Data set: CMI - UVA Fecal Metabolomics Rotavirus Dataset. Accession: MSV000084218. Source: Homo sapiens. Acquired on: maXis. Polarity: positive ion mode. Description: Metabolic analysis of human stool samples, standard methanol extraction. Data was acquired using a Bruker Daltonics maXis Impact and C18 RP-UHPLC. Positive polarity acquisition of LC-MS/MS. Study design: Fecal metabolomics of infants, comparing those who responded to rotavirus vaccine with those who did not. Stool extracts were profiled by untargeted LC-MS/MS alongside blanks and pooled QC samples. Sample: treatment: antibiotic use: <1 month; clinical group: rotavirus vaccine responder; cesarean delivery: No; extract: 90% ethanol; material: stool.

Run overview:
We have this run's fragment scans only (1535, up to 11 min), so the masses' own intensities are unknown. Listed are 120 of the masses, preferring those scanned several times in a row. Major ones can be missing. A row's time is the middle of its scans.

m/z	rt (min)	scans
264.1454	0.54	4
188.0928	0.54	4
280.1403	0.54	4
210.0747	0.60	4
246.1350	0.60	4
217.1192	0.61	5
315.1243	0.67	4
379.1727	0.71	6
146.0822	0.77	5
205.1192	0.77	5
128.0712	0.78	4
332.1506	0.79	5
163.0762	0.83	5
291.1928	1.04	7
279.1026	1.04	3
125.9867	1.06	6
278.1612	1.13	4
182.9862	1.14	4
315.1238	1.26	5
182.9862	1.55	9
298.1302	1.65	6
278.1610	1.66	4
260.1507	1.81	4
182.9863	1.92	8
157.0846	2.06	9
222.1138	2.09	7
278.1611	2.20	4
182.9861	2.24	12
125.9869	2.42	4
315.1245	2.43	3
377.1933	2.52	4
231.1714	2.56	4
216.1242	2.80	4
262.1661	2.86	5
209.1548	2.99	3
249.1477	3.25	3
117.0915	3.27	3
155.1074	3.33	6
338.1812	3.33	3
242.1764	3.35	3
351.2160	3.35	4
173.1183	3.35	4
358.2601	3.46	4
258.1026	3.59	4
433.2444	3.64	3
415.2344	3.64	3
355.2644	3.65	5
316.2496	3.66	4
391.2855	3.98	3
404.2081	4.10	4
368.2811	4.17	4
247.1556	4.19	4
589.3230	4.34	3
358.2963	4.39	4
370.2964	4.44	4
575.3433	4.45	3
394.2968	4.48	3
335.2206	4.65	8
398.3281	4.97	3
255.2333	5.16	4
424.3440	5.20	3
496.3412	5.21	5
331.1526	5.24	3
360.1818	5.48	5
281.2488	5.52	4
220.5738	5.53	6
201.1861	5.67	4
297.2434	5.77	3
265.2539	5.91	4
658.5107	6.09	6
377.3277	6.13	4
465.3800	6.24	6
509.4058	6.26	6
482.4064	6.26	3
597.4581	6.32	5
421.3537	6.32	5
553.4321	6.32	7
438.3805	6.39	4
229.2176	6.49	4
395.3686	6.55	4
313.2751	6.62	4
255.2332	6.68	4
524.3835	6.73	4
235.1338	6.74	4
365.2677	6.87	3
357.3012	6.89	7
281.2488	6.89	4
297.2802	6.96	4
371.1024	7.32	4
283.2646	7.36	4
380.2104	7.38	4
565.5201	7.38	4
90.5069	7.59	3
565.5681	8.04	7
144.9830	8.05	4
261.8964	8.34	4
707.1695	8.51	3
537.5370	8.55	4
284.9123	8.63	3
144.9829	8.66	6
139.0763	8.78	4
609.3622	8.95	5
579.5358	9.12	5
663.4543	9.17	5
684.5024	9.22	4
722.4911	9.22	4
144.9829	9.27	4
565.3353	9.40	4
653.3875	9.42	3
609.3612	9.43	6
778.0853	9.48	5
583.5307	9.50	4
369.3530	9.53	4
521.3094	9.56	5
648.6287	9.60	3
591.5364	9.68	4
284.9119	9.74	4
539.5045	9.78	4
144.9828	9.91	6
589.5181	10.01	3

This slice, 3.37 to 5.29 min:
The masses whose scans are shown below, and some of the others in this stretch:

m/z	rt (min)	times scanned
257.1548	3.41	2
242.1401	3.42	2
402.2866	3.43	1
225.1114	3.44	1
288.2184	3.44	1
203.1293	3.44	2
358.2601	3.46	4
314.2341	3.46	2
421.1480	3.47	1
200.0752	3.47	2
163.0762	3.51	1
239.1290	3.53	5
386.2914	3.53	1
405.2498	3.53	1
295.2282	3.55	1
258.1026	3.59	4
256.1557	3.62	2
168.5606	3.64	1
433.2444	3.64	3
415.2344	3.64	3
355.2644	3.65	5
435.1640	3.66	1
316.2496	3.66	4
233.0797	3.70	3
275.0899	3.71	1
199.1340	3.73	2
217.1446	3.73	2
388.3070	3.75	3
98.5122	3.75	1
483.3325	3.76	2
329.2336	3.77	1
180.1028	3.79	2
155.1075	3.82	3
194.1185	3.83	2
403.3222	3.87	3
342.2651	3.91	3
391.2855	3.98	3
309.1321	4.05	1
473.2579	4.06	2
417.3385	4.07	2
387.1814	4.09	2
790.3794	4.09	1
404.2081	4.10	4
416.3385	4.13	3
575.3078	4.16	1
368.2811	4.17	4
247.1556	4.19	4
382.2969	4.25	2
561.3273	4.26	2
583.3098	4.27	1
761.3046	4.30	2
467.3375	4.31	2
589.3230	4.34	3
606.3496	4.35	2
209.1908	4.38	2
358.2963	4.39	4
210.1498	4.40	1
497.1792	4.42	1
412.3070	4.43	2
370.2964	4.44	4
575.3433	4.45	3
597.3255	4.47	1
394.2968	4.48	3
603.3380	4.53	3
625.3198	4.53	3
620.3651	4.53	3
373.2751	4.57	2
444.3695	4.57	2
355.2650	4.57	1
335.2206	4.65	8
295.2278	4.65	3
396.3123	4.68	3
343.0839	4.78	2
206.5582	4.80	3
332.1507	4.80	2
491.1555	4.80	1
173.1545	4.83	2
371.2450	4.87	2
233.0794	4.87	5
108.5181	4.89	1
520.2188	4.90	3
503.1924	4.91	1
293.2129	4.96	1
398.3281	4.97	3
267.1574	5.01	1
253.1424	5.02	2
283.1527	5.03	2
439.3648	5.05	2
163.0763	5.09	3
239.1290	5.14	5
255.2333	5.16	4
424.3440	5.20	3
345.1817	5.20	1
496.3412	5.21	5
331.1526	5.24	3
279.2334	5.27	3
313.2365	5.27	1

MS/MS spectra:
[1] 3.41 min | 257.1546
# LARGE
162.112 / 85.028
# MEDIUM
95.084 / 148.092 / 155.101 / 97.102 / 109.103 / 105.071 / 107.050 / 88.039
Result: Ion formula probably C17H21O2+. A better scan would help confirm this. Some main peaks are unassigned, so the spectrum may be mixed.

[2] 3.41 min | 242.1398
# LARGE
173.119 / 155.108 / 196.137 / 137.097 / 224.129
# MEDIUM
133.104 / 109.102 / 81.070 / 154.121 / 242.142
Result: The ion is C12H20NO4+.

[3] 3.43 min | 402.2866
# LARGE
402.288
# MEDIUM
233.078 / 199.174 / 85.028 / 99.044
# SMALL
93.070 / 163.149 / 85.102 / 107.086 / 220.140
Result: Ion formula probably C21H40NO6+. A better scan would help confirm this.

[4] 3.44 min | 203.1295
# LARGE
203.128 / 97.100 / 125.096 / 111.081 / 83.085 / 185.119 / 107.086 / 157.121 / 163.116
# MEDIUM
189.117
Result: Ion formula probably C10H19O4+. A better scan would help confirm this.

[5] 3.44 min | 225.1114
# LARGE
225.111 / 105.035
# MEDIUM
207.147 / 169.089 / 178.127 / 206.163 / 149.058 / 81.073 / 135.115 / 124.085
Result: Ion formula probably C10H18NaO4+. This ion alone may not settle the call.

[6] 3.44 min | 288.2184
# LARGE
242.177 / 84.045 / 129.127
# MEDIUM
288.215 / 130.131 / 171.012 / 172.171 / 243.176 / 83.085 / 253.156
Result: Ion formula probably C15H30NO4+.

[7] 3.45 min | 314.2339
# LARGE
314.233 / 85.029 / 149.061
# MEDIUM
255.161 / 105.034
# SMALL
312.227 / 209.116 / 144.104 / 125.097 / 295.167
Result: The ion is C17H32NO4+. A better scan would help confirm this.
Annotated peaks: 85.029 = C4H5O2+ | 105.034 = C7H5O+ | 125.097 = C8H13O+ | 149.061 = C9H9O2+ | 314.233 = C17H32NO4+ precursor

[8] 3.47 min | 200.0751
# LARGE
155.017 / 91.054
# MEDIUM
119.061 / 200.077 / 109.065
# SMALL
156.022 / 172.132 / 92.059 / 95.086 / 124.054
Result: The ion is C9H14NO2S+. A better scan would help confirm this.
Annotated peaks: 91.054 = C7H7+ | 95.086 = C7H11+ | 109.065 = C7H9O+ | 155.017 = C7H7O2S+ | 200.077 = C9H14NO2S+ precursor

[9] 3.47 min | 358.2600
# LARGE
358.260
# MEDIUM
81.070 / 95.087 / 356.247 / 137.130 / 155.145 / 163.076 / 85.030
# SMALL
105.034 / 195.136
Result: Ion formula probably C19H36NO5+. A better scan would help confirm this.

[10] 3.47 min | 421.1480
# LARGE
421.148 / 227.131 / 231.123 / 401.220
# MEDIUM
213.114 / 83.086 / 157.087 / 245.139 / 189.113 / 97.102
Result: Ion formula probably C19H26NaO9+. This ion alone may not settle the call.
Annotated peaks: 83.086 = C6H11+ | 97.102 = C7H13+ | 157.087 = C8H13O3+ | 189.113 = C9H17O4+ | 213.114 = C11H17O4+ | 231.123 = C11H19O5+ | 245.139 = C12H21O5+ | 421.148 = C19H26NaO9+ precursor

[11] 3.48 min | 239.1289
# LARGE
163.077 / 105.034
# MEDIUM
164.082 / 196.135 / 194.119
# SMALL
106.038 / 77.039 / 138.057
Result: Likely formula C13H18O4 ([M+H]+, ion C13H19O4+). A better scan would help confirm this.
Annotated peaks: 77.039 = C6H5+ | 105.034 = C7H5O+ | 163.077 = C10H11O2+

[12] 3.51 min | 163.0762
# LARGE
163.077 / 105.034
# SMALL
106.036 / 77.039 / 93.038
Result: The ion is C10H11O2+. A better scan would help confirm this.
Annotated peaks: 77.039 = C6H5+ | 105.034 = C7H5O+ | 163.077 = C10H11O2+ precursor

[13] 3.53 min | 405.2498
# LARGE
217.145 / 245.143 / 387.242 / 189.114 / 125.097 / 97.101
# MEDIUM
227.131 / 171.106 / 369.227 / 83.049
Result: Ion formula probably C20H37O8+.

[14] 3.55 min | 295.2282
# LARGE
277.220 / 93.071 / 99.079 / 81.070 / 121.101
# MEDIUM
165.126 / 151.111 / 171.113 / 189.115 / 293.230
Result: The ion is C18H31O3+.

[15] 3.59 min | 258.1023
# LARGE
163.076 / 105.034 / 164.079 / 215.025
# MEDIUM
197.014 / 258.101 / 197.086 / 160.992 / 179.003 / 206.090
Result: Reads as calcium adduct ion (CaC10H20NO4+).

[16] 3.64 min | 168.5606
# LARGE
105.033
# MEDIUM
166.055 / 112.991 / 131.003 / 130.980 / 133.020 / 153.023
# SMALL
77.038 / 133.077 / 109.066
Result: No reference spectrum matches. No formula scored well.

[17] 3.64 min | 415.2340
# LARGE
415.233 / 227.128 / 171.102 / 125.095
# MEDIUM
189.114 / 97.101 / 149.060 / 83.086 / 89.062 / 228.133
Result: The ion is C21H35O8+. A better scan would help confirm this.
Annotated peaks: 83.086 = C6H11+ | 97.101 = C7H13+ | 149.060 = C9H9O2+ | 171.102 = C9H15O3+ | 189.114 = C9H17O4+ | 227.128 = C12H19O4+

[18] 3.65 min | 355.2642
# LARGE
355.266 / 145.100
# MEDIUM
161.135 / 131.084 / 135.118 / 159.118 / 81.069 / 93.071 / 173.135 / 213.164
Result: Ion formula probably C24H35O2+.

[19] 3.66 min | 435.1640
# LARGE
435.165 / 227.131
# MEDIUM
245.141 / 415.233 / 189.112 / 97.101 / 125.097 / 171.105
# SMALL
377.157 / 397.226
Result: Ion formula probably C20H28NaO9+. This ion alone may not settle the call.

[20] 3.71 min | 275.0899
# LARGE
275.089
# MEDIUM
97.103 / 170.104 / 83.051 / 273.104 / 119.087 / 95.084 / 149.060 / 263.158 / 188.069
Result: Ion formula probably C13H16NaO5+. This ion alone may not settle the call.

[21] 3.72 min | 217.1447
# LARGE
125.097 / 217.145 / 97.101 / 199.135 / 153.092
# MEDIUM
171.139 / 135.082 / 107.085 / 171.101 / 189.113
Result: Likely formula C11H20O4 ([M+H]+, ion C11H21O4+). A better scan would help confirm this.
Annotated peaks: 97.101 = C7H13+ | 107.085 = C8H11+ | 125.097 = C8H13O+ | 135.082 = C9H11O+ | 153.092 = C9H13O2+ | 171.139 = C10H19O2+ | 189.113 = C9H17O4+ | 217.145 = C11H21O4+ precursor
Chance of each structure for C11H20O4 [M+H]+: 13% azelaic acid monoethyl ester, CCOC(=O)CCCCCCCC(=O)O | 87% none of these

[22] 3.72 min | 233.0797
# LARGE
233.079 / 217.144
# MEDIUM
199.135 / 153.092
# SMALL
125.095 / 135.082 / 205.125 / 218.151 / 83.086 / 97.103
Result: Ion formula probably C11H14NaO4+. A better scan would help confirm this.

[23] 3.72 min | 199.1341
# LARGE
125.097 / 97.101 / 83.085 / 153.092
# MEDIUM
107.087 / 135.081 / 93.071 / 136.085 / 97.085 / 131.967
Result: Comes out with scan 21, and the two masses fit one molecule, C11H20O4, as [M+H]+ there and [M+H-H2O]+ here. That would make the ion C11H19O3+.
Annotated peaks: 93.071 = C7H9+ | 97.101 = C7H13+ | 107.087 = C8H11+ | 125.097 = C8H13O+ | 135.081 = C9H11O+ | 153.092 = C9H13O2+

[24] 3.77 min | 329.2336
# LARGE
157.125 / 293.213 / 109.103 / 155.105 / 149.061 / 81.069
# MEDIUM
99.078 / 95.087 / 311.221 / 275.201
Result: The ion is C18H33O5+. Some main peaks are unassigned, so the spectrum may be mixed.

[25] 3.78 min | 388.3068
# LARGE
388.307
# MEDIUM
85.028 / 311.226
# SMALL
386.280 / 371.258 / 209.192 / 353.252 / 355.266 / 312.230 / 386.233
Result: Ion formula probably C21H42NO5+.
Annotated peaks: 85.028 = C4H5O2+ | 388.307 = C21H42NO5+ precursor

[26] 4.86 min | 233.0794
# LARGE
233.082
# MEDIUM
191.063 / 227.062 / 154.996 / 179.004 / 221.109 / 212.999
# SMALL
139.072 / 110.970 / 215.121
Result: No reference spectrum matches. No formula scored well.

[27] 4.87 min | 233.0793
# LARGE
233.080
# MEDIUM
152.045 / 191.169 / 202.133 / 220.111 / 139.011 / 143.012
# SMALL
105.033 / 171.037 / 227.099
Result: Ion formula probably C11H14NaO4+. A better scan would help confirm this.

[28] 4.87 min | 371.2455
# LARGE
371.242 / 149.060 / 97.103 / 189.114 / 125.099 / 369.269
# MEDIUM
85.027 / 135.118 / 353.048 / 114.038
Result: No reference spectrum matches. No formula scored well. By mass alone: 135.118 C10H15+.

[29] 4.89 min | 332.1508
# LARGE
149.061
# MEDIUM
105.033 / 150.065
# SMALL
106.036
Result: C18H18O5, seen as [M+NH4]+; assigned to Diethylene glycol dibenzoate, O=C(OCCOCCOC(=O)c1ccccc1)c1ccccc1. A better scan would help confirm this.
Annotated peaks: 105.033 = C7H5O+ benzoyl | 149.061 = C9H9O2+ (*CCOC(=O)c1ccccc1)
Chance of each structure for C18H18O5 [M+NH4]+: 91% Diethylene glycol dibenzoate, O=C(OCCOCCOC(=O)c1ccccc1)c1ccccc1 | 9% none of these

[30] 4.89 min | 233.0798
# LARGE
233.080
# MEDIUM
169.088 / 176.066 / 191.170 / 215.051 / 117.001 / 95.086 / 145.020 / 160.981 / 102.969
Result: Ion formula probably C11H14NaO4+. A better scan would help confirm this.

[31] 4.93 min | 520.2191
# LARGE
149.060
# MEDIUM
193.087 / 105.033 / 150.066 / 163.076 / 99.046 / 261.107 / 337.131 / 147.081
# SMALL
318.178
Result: Likely formula C26H30O10 ([M+NH4]+, ion C26H34NO10+). A better scan would help confirm this.
Annotated peaks: 147.081 = C10H11O+ | 149.060 = C9H9O2+ | 163.076 = C10H11O2+ | 193.087 = C11H13O3+
Chance of each structure for C26H30O10 [M+NH4]+: 21% O=C(CCC(=O)OCCOCCOC(=O)c1ccccc1)OCCOCCOC(=O)c1ccccc1 (in silico) | 79% none of these

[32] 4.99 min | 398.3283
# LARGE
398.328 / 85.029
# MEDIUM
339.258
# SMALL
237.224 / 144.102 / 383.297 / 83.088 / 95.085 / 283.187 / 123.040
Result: The ion is C23H44NO4+. A better scan would help confirm this.
Annotated peaks: 85.029 = C4H5O2+ | 95.085 = C7H11+ | 144.102 = C7H14NO2+ | 398.328 = C23H44NO4+ precursor

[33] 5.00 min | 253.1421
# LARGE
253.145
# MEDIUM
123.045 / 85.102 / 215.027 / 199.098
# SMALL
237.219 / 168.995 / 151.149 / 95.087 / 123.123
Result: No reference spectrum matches. No formula scored well. By mass alone: 151.149 C11H19+.

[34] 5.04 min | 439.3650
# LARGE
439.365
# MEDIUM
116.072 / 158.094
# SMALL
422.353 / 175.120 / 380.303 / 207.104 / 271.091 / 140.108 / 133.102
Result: Ion formula probably C24H47N4O3+. A better scan would help confirm this.

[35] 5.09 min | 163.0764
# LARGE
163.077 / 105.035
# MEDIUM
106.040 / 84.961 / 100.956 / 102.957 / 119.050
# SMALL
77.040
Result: The ion is C10H11O2+. A better scan would help confirm this.

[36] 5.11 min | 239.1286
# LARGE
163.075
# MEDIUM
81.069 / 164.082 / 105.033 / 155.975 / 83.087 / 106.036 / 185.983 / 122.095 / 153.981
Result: The ion is C13H19O4+. A better scan would help confirm this.

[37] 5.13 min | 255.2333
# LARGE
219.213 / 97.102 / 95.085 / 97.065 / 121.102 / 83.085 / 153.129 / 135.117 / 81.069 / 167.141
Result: The ion is C16H31O2+.

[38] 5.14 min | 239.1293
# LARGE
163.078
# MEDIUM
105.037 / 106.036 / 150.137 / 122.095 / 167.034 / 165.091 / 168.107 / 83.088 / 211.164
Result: The ion is C13H19O4+. A better scan would help confirm this. Some main peaks are unassigned, so the spectrum may be mixed.

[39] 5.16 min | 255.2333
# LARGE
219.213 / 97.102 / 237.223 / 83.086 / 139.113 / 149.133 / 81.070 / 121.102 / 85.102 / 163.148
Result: The ion is C16H31O2+.
Annotated peaks: 81.070 = C6H9+ | 83.086 = C6H11+ | 85.102 = C6H13+ | 97.102 = C7H13+ | 121.102 = C9H13+ | 139.113 = C9H15O+ | 237.223 = C16H29O+

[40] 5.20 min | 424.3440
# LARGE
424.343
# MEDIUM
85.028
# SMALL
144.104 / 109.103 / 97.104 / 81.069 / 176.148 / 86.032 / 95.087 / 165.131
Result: The ion is C25H46NO4+. A better scan would help confirm this.
Annotated peaks: 81.069 = C6H9+ | 85.028 = C4H5O2+ | 424.343 = C25H46NO4+ precursor

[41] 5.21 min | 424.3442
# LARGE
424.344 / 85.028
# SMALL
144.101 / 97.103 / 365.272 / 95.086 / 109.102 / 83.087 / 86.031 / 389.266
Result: The ion is C25H46NO4+. A better scan would help confirm this.
Annotated peaks: 85.028 = C4H5O2+ | 95.086 = C7H11+ | 109.102 = C8H13+ | 424.344 = C25H46NO4+ precursor

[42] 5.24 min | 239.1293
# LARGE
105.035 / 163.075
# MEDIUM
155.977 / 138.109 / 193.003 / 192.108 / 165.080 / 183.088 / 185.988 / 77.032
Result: Likely formula C13H18O4 ([M+H]+, ion C13H19O4+). Class: Benzene and substituted derivatives. A better scan would help confirm this.
Annotated peaks: 105.035 = C7H5O+ | 163.075 = C10H11O2+

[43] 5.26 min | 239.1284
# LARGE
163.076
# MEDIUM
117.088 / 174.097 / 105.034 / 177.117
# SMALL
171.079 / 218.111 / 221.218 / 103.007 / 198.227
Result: Ion formula probably C13H19O4+.
Annotated peaks: 105.034 = C7H5O+ | 163.076 = C10H11O2+

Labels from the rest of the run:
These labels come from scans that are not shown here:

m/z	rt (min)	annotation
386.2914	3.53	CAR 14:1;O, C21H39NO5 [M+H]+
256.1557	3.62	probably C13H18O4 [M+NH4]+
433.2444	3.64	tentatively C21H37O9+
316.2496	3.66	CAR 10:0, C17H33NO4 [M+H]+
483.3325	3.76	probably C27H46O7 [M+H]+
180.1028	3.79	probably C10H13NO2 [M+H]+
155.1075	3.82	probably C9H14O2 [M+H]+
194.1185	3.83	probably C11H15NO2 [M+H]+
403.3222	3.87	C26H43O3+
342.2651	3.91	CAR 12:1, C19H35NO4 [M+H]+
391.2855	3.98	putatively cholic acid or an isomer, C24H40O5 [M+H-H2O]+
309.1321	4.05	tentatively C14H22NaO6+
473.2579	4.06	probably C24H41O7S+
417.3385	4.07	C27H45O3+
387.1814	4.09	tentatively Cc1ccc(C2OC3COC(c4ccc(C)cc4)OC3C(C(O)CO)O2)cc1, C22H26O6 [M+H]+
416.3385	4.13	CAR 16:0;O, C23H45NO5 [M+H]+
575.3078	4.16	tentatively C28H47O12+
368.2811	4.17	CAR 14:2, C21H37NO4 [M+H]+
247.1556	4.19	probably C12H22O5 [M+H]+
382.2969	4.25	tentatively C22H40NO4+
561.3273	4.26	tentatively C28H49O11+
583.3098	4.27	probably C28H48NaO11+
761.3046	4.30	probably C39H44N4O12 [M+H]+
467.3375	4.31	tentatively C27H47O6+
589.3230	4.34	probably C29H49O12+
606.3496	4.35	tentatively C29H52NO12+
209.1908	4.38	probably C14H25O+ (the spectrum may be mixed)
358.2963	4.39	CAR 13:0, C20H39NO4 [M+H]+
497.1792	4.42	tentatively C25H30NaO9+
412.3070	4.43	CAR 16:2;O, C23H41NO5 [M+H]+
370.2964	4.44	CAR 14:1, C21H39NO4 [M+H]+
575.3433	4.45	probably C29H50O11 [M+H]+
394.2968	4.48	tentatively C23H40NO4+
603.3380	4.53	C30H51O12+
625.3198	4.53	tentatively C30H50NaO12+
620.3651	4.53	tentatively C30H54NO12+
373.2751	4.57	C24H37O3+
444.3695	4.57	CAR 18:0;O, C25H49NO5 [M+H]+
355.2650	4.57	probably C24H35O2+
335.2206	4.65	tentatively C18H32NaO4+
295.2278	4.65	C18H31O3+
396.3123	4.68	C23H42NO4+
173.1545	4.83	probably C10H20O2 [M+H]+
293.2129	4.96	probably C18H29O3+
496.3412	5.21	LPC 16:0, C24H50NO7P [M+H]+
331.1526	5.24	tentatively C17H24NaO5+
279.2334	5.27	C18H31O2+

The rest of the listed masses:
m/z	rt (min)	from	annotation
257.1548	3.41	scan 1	tentatively C17H21O2+ (the spectrum may be mixed)
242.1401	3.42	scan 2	probably C12H20NO4+
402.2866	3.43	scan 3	tentatively C21H40NO6+
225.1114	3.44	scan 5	tentatively C10H18NaO4+
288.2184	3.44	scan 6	tentatively C15H30NO4+
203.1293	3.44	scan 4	tentatively C10H19O4+
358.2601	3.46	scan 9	tentatively C19H36NO5+
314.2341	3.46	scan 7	probably C17H32NO4+
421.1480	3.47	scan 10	tentatively C19H26NaO9+
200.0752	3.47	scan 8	probably C9H14NO2S+
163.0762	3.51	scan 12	probably C10H11O2+
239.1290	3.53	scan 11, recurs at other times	probably C13H18O4 [M+H]+ (perhaps background, or a peak's tail)
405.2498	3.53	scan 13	tentatively C20H37O8+
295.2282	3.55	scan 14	probably C18H31O3+
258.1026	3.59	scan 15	probably a calcium adduct ion
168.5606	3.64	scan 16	not assigned
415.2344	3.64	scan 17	probably C21H35O8+
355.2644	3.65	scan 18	tentatively C24H35O2+
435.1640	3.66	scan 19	tentatively C20H28NaO9+
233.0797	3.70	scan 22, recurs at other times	tentatively C11H14NaO4+ (perhaps background, or a peak's tail)
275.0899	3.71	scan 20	tentatively C13H16NaO5+
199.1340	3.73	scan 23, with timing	probably [M+H-H2O]+ of the molecule that gives 217.1446 (C11H20O4)
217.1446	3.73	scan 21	probably C11H20O4 [M+H]+
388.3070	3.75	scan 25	tentatively C21H42NO5+
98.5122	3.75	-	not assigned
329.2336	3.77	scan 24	probably C18H33O5+ (the spectrum may be mixed)
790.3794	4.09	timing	probably [2M+NH4]+ of the molecule that gives 387.1814 (C22H26O6)
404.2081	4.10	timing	probably [M+NH4]+ of the molecule that gives 387.1814 (C22H26O6)
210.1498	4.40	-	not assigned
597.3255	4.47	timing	probably [M+Na]+ of the molecule that gives 575.3433 (C29H50O11)
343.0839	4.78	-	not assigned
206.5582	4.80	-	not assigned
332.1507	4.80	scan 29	likely Diethylene glycol dibenzoate, C18H18O5 [M+NH4]+, usually a lab contaminant
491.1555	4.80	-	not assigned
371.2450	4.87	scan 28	not assigned
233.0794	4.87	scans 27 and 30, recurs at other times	tentatively C11H14NaO4+ (perhaps background, or a peak's tail)
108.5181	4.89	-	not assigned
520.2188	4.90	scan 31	probably C26H30O10 [M+NH4]+
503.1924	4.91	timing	probably [M+H]+ of the molecule that gives 520.2188 (C26H30O10)
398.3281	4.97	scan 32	probably C23H44NO4+
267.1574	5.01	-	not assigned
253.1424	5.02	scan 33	not assigned
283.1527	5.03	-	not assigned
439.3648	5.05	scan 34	tentatively C24H47N4O3+
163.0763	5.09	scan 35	probably C10H11O2+
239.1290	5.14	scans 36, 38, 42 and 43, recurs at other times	probably C13H18O4 [M+H]+ (perhaps background, or a peak's tail)
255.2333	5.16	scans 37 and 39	probably C16H31O2+
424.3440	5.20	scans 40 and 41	probably C25H46NO4+
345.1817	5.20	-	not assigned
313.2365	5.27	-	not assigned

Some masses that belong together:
- At 3.73 min, 2 masses probably come from one molecule, C11H20O4: 217.1446 [M+H]+ and 199.1340 [M+H-H2O]+.
- At 4.09 min, 3 masses probably come from one molecule, tentatively Cc1ccc(C2OC3COC(c4ccc(C)cc4)OC3C(C(O)CO)O2)cc1 (C22H26O6): 387.1814 [M+H]+, 404.2081 [M+NH4]+ and 790.3794 [2M+NH4]+.
- At 4.45 min, 2 masses probably come from one molecule, C29H50O11: 575.3433 [M+H]+ and 597.3255 [M+Na]+.
- At 4.90 min, 2 masses probably come from one molecule, C26H30O10: 520.2188 [M+NH4]+ and 503.1924 [M+H]+.